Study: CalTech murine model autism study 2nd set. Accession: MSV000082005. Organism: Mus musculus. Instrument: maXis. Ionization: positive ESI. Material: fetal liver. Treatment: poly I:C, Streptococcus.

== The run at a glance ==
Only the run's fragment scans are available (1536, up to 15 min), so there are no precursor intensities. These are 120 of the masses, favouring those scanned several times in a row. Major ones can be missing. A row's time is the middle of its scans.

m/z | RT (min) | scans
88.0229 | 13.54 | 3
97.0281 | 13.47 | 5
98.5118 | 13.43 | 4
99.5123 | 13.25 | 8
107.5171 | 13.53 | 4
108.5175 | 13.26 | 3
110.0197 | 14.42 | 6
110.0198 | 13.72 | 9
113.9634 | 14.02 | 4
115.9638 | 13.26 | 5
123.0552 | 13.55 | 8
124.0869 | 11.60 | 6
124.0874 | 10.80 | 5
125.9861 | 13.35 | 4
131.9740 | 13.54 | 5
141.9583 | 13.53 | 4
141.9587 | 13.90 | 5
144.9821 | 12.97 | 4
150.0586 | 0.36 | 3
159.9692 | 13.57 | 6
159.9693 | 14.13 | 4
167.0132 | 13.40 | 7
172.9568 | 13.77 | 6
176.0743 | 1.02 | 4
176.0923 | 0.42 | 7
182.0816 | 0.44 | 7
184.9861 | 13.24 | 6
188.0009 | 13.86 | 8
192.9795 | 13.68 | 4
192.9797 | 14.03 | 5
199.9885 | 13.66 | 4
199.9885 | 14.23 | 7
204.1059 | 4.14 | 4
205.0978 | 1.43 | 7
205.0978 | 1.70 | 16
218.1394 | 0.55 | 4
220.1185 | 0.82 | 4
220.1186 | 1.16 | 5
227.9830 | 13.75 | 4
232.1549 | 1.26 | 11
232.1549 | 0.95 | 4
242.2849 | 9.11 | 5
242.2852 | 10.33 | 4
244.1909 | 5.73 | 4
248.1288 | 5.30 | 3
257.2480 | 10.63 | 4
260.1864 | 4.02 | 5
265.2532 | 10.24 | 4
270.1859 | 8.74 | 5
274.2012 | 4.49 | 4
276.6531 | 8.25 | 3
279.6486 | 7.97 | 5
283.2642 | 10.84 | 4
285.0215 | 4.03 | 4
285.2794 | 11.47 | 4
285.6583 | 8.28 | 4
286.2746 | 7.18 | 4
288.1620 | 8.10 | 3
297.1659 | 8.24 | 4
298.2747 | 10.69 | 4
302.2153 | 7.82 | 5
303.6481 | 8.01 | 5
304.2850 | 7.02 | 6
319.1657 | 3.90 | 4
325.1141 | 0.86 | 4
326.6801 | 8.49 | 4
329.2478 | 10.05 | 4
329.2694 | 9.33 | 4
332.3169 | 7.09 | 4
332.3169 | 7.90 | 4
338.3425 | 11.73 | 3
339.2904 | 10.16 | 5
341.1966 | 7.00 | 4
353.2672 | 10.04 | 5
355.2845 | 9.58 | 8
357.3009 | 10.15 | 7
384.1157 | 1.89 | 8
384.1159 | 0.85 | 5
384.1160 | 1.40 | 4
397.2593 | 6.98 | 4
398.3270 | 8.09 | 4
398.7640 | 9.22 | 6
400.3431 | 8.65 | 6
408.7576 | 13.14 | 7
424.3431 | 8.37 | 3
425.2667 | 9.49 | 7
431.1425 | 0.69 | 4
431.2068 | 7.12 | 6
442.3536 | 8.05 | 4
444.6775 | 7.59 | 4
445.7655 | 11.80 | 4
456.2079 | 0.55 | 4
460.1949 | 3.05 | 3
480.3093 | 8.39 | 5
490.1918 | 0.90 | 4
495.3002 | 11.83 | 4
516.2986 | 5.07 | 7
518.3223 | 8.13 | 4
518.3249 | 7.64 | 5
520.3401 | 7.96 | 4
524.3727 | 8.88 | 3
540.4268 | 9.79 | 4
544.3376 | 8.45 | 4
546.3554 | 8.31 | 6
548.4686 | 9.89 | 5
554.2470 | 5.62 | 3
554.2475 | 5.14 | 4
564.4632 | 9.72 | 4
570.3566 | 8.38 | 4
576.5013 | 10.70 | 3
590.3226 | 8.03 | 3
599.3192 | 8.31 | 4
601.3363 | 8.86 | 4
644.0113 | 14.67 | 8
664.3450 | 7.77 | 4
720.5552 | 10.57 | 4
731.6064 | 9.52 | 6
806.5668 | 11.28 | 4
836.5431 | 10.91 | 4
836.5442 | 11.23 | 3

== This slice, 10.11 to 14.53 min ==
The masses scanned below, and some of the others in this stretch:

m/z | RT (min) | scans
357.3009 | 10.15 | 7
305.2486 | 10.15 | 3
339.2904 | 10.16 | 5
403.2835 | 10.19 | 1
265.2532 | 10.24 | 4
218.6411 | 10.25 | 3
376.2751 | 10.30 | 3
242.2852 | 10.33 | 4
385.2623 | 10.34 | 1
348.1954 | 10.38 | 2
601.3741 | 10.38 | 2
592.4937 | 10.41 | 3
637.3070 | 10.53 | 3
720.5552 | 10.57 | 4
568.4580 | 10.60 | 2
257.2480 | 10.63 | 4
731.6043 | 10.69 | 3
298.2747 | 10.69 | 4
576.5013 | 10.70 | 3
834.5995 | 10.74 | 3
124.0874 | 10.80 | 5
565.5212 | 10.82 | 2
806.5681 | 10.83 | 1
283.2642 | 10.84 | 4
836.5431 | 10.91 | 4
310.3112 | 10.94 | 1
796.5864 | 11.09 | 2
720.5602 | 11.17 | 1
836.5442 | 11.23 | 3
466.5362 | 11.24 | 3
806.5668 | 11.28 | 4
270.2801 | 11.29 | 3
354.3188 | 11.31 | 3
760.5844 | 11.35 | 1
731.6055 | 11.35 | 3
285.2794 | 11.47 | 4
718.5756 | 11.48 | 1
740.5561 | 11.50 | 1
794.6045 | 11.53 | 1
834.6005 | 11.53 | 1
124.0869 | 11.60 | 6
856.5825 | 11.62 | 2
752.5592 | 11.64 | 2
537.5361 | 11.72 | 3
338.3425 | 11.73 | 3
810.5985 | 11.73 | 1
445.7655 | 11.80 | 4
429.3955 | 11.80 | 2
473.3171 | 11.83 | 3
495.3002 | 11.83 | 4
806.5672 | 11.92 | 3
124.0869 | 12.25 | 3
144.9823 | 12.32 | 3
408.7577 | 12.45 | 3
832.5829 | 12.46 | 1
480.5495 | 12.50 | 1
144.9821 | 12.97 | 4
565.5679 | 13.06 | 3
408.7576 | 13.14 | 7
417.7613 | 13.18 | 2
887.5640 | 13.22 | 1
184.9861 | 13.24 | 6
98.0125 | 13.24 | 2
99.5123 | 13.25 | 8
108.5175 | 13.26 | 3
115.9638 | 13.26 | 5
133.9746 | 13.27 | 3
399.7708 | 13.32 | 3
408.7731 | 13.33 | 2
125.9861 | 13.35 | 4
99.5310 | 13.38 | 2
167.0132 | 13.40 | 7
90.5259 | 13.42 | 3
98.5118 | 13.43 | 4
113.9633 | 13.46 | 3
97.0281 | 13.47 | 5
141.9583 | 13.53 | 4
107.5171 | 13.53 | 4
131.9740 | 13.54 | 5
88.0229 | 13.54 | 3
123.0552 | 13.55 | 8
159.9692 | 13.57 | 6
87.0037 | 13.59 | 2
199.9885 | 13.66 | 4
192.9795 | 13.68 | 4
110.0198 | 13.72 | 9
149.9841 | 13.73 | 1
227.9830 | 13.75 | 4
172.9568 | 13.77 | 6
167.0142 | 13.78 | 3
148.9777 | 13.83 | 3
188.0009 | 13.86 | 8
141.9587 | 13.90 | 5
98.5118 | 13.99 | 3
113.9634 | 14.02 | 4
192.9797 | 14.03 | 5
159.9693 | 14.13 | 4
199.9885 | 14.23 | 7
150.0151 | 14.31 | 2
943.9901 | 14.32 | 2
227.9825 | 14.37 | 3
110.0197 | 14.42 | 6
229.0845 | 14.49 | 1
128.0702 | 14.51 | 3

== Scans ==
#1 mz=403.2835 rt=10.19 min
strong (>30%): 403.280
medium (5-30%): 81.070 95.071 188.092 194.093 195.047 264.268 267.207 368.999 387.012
Low-mass fragments fit 81.070 C6H9+.

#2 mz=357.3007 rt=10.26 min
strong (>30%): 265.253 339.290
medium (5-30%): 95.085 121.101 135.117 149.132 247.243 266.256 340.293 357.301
C21H40O4, seen as [M+H]+: MG 18:1.
Assigned peaks:
95.085 = C7H11+
121.101 = C9H13+
135.117 = C10H15+
149.132 = C11H17+
247.243 = C18H31+
265.253 = C18H33O+
339.290 = C21H39O3+
357.301 = C21H41O4+ precursor

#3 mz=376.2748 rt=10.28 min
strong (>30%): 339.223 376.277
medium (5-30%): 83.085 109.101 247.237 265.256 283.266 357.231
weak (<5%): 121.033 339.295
Low-mass fragments fit 109.101 C8H13+, 83.085 C6H11+.

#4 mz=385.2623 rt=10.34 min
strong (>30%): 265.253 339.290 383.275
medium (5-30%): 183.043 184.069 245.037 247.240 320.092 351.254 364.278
No confident match or formula.

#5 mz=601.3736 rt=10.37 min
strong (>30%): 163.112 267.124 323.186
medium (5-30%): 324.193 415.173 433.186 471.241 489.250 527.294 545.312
Best ion formula, uncertain: C35H53O8+.
Chance of each structure for C35H52O8 [M+H]+:
CC(C)(C)c1cc(CCC(=O)OCC(CO)(CO)COC(=O)CCc2cc(C(C)(C)C)c(O)c(C(C)(C)C)c2)ccc1O (in silico): 13%
none of these: 87%
Assigned peaks:
163.112 = C11H15O+
323.186 = C18H27O5+
324.193 = C18H28O5+•
415.173 = C23H27O7+
433.186 = C23H29O8+
489.250 = C27H37O8+
545.312 = C31H45O8+

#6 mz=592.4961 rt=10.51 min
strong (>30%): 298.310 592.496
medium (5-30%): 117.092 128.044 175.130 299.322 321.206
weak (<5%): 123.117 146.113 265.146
Low-mass fragments fit 123.117 C9H15+.

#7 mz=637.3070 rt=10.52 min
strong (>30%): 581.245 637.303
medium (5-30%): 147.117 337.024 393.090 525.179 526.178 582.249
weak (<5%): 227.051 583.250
Best ion formula, uncertain: C33H51O8P2+.
Chance of each structure for C33H50O8P2 [M+H]+:
CC(C)(C)c1ccc(OP2(=O)OCC3(CO2)COP(=O)(Oc2ccc(C(C)(C)C)cc2C(C)(C)C)OC3)c(C(C)(C)C)c1: 28%
none of these: 72%
Assigned peaks:
147.117 = C11H15+
525.179 = C25H35O8P2+
581.245 = C29H43O8P2+
637.303 = C33H51O8P2+ precursor

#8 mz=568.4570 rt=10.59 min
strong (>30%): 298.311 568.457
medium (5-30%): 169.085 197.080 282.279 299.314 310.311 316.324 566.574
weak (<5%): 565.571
Best ion formula, uncertain: C33H62NO6+.
Assigned peaks:
169.085 = C9H13O3+
197.080 = C10H13O4+
282.279 = C18H36NO+
298.311 = C19H40NO+
310.311 = C20H40NO+
568.457 = C33H62NO6+ precursor

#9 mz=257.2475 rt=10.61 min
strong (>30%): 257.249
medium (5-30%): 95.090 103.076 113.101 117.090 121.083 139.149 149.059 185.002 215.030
Ion C16H33O2+, likely [M+H]+ of C16H32O2; structure open.

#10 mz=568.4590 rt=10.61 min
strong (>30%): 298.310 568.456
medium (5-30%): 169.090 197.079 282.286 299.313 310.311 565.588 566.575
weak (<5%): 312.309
Formula candidates: C33H62NO6+ 0.16.

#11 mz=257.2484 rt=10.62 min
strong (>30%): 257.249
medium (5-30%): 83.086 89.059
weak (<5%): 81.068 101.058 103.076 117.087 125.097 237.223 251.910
Composition C16H33O2+; not identified further. A better scan would help confirm this.

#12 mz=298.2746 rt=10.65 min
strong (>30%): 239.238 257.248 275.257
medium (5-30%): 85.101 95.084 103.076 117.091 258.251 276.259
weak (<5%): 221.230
Composition C18H36NO2+; not identified further.
Assigned peaks:
85.101 = C6H13+
103.076 = C5H11O2+
117.091 = C6H13O2+
239.238 = C16H31O+
257.248 = C16H33O2+

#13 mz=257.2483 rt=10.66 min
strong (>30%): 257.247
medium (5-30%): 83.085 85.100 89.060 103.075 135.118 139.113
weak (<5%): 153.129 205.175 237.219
Ion C16H33O2+, likely [M+H]+ of C16H32O2; structure open.

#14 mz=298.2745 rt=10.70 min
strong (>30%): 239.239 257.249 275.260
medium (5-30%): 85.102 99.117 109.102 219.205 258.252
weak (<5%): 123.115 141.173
Composition C18H36NO2+; not identified further. A better scan would help confirm this.
Assigned peaks:
99.117 = C7H15+
257.249 = C16H33O2+

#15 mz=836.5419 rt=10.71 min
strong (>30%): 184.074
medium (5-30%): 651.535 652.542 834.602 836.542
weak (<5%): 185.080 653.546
Ion C46H79NO10P+, likely [M+H]+ of C46H78NO10P; structure open. Class: Glycerophospholipids.
Assigned peaks:
184.074 = C5H15NO4P+
652.542 = C39H75NO4P+
836.542 = C46H79NO10P+ precursor

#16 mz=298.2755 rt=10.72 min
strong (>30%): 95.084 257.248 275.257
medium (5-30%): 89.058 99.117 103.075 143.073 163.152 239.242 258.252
Composition C18H36NO2+; not identified further. A better scan would help confirm this.
Assigned peaks:
95.084 = C7H11+
99.117 = C7H15+
103.075 = C5H11O2+
257.248 = C16H33O2+

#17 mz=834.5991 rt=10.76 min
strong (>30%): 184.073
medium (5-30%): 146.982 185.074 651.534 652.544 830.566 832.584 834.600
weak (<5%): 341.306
Lipid PC 40:6 (C48H84NO8P, [M+H]+); chains and positions are not fixed.
Assigned peaks:
184.073 = C5H15NO4P+
341.306 = C21H41O3+
834.600 = C48H85NO8P+ precursor

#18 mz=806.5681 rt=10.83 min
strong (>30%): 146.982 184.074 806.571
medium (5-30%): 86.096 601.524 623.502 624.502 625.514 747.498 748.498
Ion C46H81NO8P+, likely [M+H]+ of C46H80NO8P; structure open.
Assigned peaks:
86.096 = C5H12N+
184.074 = C5H15NO4P+
747.498 = C43H72O8P+
806.571 = C46H81NO8P+ precursor

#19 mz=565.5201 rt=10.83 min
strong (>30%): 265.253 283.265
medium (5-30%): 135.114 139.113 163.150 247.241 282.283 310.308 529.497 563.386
Composition C36H69O4+; not identified further.
Assigned peaks:
139.113 = C9H15O+
247.241 = C18H31+
265.253 = C18H33O+
529.497 = C36H65O2+

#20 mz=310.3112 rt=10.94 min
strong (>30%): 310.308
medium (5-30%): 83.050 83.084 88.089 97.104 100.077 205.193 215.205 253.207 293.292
Composition C20H40NO+; not identified further. A better scan would help confirm this.

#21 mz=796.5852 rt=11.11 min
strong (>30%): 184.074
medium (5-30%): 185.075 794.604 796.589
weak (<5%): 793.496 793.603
Best ion formula, uncertain: C45H83NO8P+. Class: Glycerophospholipids.
Assigned peaks:
184.074 = C5H15NO4P+
796.589 = C45H83NO8P+ precursor

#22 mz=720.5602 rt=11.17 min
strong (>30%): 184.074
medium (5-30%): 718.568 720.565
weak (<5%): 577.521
Lipid PC 31:0 (C39H78NO8P, [M+H]+); chains and positions are not fixed.
Assigned peaks:
184.074 = C5H15NO4P+
577.521 = C37H69O4+

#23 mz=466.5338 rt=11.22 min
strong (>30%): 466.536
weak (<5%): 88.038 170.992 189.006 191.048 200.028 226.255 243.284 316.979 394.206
Best ion formula, uncertain: C32H68N+. A better scan would help confirm this.

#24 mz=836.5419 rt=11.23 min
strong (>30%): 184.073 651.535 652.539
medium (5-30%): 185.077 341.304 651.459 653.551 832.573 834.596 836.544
Ion C46H79NO10P+, likely [M+H]+ of C46H78NO10P; structure open. Class: Glycerophospholipids.
Assigned peaks:
184.073 = C5H15NO4P+
341.304 = C21H41O3+
653.551 = C43H73O4+
836.544 = C46H79NO10P+ precursor

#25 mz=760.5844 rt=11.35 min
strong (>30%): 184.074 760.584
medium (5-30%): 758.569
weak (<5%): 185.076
Ion C42H83NO8P+, likely [M+H]+ of C42H82NO8P; structure open. Class: Glycerophospholipids.
Assigned peaks:
184.074 = C5H15NO4P+
760.584 = C42H83NO8P+ precursor

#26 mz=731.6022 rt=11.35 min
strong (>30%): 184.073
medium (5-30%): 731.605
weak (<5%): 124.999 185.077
Composition C41H84N2O6P+; not identified further. A better scan would help confirm this.
Assigned peaks:
124.999 = C2H6O4P+
184.073 = C5H15NO4P+
731.605 = C41H84N2O6P+ precursor

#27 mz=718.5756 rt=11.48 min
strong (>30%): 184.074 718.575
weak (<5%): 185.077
[M+H]+ of PC O-32:1, C40H80NO7P (rule-based lipid annotation). Only the total of carbons and double bonds is known.
Assigned peaks:
184.074 = C5H15NO4P+
718.575 = C40H81NO7P+ precursor

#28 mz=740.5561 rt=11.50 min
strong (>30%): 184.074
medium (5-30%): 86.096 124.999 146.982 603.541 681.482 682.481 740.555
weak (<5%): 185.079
Elutes with scan 27, and the two masses fit one molecule, C40H80NO7P, as [M+H]+ there and [M+Na]+ here. So this ion is probably C40H80NNaO7P+.
Assigned peaks:
86.096 = C5H12N+
146.982 = C2H5NaO4P+
681.482 = C37H71NaO7P+
682.481 = C36H70NNaO7P+
740.555 = C40H80NNaO7P+ precursor

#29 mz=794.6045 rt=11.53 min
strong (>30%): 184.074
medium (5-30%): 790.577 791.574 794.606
ether phosphatidylcholine; PC O-38:5; C46H84NO7P; [M+H]+. Only the total of carbons and double bonds is known.
Assigned peaks:
184.074 = C5H15NO4P+
794.606 = C46H85NO7P+ precursor

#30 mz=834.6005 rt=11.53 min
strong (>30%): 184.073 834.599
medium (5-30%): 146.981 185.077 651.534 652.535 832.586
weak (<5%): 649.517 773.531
Lipid PC 40:6 (C48H84NO8P, [M+H]+); chains and positions are not fixed.
Assigned peaks:
184.073 = C5H15NO4P+
834.599 = C48H85NO8P+ precursor

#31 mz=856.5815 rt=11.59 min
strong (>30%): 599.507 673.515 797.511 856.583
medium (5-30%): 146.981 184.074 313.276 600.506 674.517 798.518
Appears at about the same time as scan 30, and the two masses fit one molecule, C48H84NO8P, as [M+H]+ there and [M+Na]+ here. So this ion is probably C48H84NNaO8P+.
Assigned peaks:
146.981 = C2H5NaO4P+
797.511 = C45H75NaO8P+
798.518 = C45H76NaO8P+•
856.583 = C48H84NNaO8P+ precursor

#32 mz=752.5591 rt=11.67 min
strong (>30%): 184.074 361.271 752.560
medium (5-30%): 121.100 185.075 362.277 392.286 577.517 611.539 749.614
Composition C43H79NO7P+; not identified further.
Assigned peaks:
361.271 = C23H37O3+
577.517 = C37H69O4+
611.539 = C41H71O3+
752.560 = C43H79NO7P+ precursor

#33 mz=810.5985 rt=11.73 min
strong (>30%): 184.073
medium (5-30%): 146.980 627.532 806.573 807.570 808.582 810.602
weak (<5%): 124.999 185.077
Ion C46H85NO8P+, likely [M+H]+ of C46H84NO8P; structure open.
Assigned peaks:
124.999 = C2H6O4P+
184.073 = C5H15NO4P+
627.532 = C41H71O4+
810.602 = C46H85NO8P+ precursor

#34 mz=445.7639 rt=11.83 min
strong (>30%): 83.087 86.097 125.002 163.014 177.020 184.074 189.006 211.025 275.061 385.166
Low-mass fragments fit 86.097 C5H12N+.

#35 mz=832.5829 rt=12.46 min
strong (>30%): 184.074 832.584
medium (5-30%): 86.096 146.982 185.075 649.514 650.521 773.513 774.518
Best ion formula, uncertain: C46H84NNaO8P+.
Assigned peaks:
86.096 = C5H12N+
146.982 = C2H5NaO4P+
650.521 = C37H74NNaO4P+
832.584 = C46H84NNaO8P+ precursor

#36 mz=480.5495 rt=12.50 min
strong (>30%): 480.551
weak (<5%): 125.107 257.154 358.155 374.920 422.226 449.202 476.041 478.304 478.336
Low-mass fragments fit 125.107 C7H13N2+.

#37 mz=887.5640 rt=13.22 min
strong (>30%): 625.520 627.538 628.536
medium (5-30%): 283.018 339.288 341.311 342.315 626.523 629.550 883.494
Best ion formula, uncertain: C47H84O13P+.
Assigned peaks:
339.288 = C21H39O3+
625.520 = C41H69O4+
626.523 = C41H70O4+•
629.550 = C41H73O4+

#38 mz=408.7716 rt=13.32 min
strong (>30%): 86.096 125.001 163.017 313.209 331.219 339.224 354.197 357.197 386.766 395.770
Low-mass fragments fit 86.096 C5H12N+.

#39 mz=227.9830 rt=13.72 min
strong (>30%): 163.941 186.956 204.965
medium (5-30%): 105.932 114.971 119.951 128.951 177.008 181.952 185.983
Likely inorganic or metal-containing ion.

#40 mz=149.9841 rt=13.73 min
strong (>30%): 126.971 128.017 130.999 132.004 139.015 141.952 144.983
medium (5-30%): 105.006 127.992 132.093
Not annotated.

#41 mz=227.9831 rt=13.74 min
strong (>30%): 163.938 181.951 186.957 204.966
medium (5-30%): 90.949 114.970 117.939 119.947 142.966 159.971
Likely inorganic or metal-containing ion.

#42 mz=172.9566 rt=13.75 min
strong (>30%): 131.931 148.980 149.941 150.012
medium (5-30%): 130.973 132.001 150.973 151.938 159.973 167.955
Likely inorganic or metal-containing ion. A better scan would help confirm this.

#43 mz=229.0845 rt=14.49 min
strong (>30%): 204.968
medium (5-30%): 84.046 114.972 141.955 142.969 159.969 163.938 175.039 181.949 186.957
Best ion formula, uncertain: C14H13O3+. A better scan would help confirm this. Some main peaks are unassigned, so the spectrum may be mixed.

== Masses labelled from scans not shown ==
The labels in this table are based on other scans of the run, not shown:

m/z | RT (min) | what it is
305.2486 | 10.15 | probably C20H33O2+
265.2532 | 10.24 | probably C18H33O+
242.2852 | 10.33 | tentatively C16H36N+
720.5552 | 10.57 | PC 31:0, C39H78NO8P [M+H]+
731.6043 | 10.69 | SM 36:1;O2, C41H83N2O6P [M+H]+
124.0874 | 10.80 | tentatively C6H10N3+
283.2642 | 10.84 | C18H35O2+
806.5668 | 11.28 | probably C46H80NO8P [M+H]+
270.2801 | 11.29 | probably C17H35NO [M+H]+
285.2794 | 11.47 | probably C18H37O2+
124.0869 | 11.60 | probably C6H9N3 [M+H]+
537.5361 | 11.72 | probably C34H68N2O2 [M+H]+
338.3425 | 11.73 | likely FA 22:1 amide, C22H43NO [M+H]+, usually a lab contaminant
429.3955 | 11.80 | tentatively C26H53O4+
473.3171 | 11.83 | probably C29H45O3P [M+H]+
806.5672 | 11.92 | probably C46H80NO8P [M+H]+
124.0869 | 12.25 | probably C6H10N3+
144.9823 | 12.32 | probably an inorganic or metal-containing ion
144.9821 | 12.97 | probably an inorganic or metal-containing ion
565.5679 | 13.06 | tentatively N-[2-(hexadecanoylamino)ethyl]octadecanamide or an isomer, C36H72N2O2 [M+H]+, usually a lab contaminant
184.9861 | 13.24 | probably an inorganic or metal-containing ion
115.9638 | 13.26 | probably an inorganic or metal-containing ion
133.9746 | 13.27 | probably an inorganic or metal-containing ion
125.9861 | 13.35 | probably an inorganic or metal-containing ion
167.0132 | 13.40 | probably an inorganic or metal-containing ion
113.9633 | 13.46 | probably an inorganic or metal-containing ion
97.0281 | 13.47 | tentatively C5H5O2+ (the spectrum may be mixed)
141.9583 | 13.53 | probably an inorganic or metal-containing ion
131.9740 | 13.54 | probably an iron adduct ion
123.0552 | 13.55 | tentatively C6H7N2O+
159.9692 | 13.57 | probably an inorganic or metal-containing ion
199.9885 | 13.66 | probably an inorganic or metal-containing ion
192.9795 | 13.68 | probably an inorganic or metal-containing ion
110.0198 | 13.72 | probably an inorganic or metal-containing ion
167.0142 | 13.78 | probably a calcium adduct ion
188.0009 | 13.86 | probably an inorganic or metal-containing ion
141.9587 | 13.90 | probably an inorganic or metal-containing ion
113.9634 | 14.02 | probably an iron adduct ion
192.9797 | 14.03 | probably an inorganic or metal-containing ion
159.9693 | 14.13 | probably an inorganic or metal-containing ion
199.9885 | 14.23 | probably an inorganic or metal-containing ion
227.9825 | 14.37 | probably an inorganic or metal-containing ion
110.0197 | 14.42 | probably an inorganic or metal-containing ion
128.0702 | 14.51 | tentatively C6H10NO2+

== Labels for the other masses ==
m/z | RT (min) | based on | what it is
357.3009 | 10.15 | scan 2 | putatively MG 18:1, C21H40O4 [M+H]+
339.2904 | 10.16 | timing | probably [M+H-H2O]+ of the molecule that gives 357.3009 (putatively MG 18:1)
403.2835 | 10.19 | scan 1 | unknown
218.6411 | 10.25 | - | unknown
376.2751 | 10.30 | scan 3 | unknown
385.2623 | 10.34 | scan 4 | unknown
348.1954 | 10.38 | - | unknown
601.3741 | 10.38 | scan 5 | tentatively C35H53O8+
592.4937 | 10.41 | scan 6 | unknown
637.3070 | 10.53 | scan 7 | tentatively C33H51O8P2+
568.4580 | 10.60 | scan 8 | tentatively C33H62NO6+
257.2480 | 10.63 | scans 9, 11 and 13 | probably C16H32O2 [M+H]+
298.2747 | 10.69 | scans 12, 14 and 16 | C18H36NO2+
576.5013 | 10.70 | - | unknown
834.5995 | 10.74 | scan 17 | PC 40:6, C48H84NO8P [M+H]+
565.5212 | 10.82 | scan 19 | C36H69O4+
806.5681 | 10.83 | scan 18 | probably C46H80NO8P [M+H]+
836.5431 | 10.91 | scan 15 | probably C46H78NO10P [M+H]+
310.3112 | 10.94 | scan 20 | probably C20H40NO+
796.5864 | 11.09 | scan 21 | tentatively C45H83NO8P+
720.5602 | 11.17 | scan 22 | PC 31:0, C39H78NO8P [M+H]+
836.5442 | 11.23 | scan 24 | probably C46H78NO10P [M+H]+
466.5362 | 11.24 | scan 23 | tentatively C32H68N+
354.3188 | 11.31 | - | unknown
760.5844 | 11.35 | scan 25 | probably C42H82NO8P [M+H]+
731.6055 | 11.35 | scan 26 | probably C41H84N2O6P+
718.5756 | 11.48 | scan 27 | PC O-32:1, C40H80NO7P [M+H]+
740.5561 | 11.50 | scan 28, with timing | probably [M+Na]+ of the molecule that gives 718.5756 (PC O-32:1)
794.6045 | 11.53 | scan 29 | PC O-38:5, C46H84NO7P [M+H]+
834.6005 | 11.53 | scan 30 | PC 40:6, C48H84NO8P [M+H]+
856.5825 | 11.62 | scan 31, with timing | probably [M+Na]+ of the molecule that gives 834.6005 (PC 40:6)
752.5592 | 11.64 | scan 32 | C43H79NO7P+
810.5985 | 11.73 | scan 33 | probably C46H84NO8P [M+H]+
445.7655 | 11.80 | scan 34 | unknown
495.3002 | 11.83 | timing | probably [M+Na]+ of the molecule that gives 473.3171 (C29H45O3P)
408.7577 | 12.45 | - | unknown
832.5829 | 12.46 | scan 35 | tentatively C46H84NNaO8P+
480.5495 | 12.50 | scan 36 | unknown
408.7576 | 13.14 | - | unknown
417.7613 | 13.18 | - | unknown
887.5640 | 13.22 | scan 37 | tentatively C47H84O13P+
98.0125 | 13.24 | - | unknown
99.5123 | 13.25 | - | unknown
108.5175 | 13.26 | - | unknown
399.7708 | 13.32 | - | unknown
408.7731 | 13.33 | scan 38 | unknown
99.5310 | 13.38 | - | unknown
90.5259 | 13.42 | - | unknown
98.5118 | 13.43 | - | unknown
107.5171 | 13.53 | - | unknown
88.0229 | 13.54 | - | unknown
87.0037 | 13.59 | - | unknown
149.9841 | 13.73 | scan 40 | unknown
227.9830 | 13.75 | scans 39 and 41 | probably an inorganic or metal-containing ion
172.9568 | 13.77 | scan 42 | probably an inorganic or metal-containing ion
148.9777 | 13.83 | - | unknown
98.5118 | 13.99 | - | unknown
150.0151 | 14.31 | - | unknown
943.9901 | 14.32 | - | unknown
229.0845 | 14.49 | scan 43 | tentatively C14H13O3+ (the spectrum may be mixed)

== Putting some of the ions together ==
- At 10.15 min, 2 masses probably come from one molecule, putatively MG 18:1 (C21H40O4): 357.3009 [M+H]+ and 339.2904 [M+H-H2O]+.
- At 11.48 min, 2 masses probably come from one molecule, PC O-32:1 (C40H80NO7P): 718.5756 [M+H]+ and 740.5561 [M+Na]+.
- At 11.53 min, 2 masses probably come from one molecule, PC 40:6 (C48H84NO8P): 834.6005 [M+H]+ and 856.5825 [M+Na]+.
- At 11.83 min, 2 masses probably come from one molecule, C29H45O3P: 473.3171 [M+H]+ and 495.3002 [M+Na]+.